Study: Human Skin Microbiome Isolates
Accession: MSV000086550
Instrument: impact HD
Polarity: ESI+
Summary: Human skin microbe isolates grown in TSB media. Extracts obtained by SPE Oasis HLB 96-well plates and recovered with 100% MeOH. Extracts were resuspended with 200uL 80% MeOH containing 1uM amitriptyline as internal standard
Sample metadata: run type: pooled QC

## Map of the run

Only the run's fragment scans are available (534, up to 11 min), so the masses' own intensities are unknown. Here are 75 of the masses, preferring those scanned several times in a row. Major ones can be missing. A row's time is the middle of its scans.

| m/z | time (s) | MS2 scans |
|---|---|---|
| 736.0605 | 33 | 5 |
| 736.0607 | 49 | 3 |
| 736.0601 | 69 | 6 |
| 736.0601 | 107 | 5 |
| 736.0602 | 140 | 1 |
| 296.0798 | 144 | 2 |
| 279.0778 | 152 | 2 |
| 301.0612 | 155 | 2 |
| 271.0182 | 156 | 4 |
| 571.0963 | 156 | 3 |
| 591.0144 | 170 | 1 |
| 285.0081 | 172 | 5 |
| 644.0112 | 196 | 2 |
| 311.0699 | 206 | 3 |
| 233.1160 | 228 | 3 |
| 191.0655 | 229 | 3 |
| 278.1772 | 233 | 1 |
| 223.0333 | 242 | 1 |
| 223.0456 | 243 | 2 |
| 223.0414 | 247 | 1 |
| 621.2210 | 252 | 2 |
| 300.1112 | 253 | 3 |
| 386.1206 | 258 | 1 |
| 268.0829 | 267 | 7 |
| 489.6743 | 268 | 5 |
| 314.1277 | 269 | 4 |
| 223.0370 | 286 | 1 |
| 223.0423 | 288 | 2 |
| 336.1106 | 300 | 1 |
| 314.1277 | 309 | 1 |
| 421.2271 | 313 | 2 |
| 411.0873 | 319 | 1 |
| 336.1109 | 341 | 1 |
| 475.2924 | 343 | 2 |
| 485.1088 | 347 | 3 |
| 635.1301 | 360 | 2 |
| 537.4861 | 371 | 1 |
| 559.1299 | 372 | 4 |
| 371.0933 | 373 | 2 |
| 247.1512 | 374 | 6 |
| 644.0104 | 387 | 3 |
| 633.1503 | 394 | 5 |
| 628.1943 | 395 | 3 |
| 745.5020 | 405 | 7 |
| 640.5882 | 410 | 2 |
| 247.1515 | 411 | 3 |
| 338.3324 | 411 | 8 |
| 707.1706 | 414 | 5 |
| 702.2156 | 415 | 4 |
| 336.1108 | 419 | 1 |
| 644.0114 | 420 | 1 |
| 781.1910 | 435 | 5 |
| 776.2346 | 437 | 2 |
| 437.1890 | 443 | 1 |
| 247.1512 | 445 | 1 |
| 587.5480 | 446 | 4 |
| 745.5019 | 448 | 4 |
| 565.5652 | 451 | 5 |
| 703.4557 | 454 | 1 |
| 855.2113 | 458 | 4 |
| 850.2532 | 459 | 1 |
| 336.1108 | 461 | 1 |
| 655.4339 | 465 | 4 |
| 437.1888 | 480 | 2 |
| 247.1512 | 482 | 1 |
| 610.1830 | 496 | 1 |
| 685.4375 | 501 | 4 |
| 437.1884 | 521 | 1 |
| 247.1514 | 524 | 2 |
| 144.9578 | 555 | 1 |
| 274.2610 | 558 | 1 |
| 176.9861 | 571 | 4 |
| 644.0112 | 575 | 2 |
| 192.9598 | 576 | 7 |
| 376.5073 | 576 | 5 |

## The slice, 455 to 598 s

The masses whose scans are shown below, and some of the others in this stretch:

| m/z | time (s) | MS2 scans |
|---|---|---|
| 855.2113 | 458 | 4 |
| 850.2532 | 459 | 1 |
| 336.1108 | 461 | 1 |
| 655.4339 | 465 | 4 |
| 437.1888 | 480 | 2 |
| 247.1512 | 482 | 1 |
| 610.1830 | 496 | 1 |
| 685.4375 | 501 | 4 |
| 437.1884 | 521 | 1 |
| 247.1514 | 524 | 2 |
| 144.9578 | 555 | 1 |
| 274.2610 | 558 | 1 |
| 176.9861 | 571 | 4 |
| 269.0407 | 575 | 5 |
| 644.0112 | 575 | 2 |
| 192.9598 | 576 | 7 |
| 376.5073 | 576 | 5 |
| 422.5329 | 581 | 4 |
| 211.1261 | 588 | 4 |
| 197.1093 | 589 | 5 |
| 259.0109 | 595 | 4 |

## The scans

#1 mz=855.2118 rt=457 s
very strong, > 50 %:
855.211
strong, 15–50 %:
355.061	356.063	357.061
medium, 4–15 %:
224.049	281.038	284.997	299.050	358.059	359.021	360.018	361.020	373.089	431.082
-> Ion formula probably C42H40NaO18+. A better scan would help confirm this. (p = 0.78).
Fragment ions: 855.211 precursor; 373.089 C17H18NaO8+; 361.020 C16H9O10+; 357.061 C18H13O8+

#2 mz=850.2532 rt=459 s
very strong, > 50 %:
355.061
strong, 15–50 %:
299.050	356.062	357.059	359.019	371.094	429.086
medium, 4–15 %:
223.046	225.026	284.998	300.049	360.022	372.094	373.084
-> Ion formula probably C42H44NO18+. Another ion of the same compound would help confirm this.

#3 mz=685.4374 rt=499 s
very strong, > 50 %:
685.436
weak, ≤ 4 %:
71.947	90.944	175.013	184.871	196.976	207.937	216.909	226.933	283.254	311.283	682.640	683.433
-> Ion formula C42H63NaO4P+; adduct and structure open. Another ion of the same compound would help confirm this.

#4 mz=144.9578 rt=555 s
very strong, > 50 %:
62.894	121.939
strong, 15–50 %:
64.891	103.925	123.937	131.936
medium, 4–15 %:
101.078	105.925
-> Reads as inorganic or metal-containing ion. (p = 0.80)

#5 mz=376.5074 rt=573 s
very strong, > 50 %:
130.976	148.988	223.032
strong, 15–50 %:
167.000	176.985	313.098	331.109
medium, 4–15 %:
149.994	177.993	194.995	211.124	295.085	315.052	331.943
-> Reads as inorganic or metal-containing ion. A better scan would help confirm this. (p = 0.78)

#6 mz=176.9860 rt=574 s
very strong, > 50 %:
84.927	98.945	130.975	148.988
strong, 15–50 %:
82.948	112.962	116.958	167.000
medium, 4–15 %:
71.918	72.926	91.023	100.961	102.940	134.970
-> Reads as inorganic or metal-containing ion. (p = 0.80)

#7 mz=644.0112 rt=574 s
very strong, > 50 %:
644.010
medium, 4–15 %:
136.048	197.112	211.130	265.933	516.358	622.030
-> Reads as inorganic or metal-containing ion. A better scan would help confirm this. (p = 0.78)

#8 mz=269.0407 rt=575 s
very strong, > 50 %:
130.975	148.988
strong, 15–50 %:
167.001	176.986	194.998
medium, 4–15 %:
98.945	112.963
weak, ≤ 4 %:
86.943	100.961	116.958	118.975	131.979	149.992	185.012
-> Reads as inorganic or metal-containing ion. (p = 0.80)

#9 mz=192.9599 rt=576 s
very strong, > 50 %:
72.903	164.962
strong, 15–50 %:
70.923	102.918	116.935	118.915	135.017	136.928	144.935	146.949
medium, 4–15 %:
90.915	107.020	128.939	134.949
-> Reads as inorganic or metal-containing ion. (p = 0.80)

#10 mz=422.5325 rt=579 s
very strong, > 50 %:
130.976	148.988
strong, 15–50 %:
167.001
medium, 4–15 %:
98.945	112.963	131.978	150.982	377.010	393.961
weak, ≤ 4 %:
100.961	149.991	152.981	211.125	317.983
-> Reads as inorganic or metal-containing ion. (p = 0.80)

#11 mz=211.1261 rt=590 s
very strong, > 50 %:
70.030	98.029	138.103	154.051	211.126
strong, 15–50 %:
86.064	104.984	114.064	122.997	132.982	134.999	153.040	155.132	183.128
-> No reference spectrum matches. Formula: undetermined.

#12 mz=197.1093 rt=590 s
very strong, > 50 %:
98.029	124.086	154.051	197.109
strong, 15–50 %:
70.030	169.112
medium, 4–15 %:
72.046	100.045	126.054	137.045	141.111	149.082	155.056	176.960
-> Reads as inorganic or metal-containing ion. A better scan would help confirm this. (p = 0.78)

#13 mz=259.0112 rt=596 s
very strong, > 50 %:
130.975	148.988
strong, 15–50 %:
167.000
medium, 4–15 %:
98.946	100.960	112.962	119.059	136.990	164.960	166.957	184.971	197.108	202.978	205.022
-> Reads as inorganic or metal-containing ion. A better scan would help confirm this. (p = 0.78)

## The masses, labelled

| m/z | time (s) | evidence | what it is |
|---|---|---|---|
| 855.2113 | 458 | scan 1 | tentatively C42H40NaO18+ |
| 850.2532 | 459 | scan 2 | tentatively C42H44NO18+ |
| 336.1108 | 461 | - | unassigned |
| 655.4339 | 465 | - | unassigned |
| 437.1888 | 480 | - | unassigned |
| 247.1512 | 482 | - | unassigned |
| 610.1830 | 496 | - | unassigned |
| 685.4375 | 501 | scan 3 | probably C42H63NaO4P+ |
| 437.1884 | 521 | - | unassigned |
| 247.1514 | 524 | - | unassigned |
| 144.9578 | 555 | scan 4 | probably an inorganic or metal-containing ion |
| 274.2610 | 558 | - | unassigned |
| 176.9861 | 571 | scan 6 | probably an inorganic or metal-containing ion |
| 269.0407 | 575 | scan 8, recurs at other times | probably an inorganic or metal-containing ion (perhaps background, or a peak's tail) |
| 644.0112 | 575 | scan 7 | probably an inorganic or metal-containing ion |
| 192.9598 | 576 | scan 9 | probably an inorganic or metal-containing ion |
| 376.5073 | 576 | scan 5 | probably an inorganic or metal-containing ion |
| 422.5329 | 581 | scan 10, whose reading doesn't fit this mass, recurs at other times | unassigned (perhaps background, or a peak's tail) |
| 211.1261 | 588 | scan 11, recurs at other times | unassigned (perhaps background, or a peak's tail) |
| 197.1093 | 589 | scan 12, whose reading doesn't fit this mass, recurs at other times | unassigned (perhaps background, or a peak's tail) |
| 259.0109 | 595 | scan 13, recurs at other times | probably an inorganic or metal-containing ion (perhaps background, or a peak's tail) |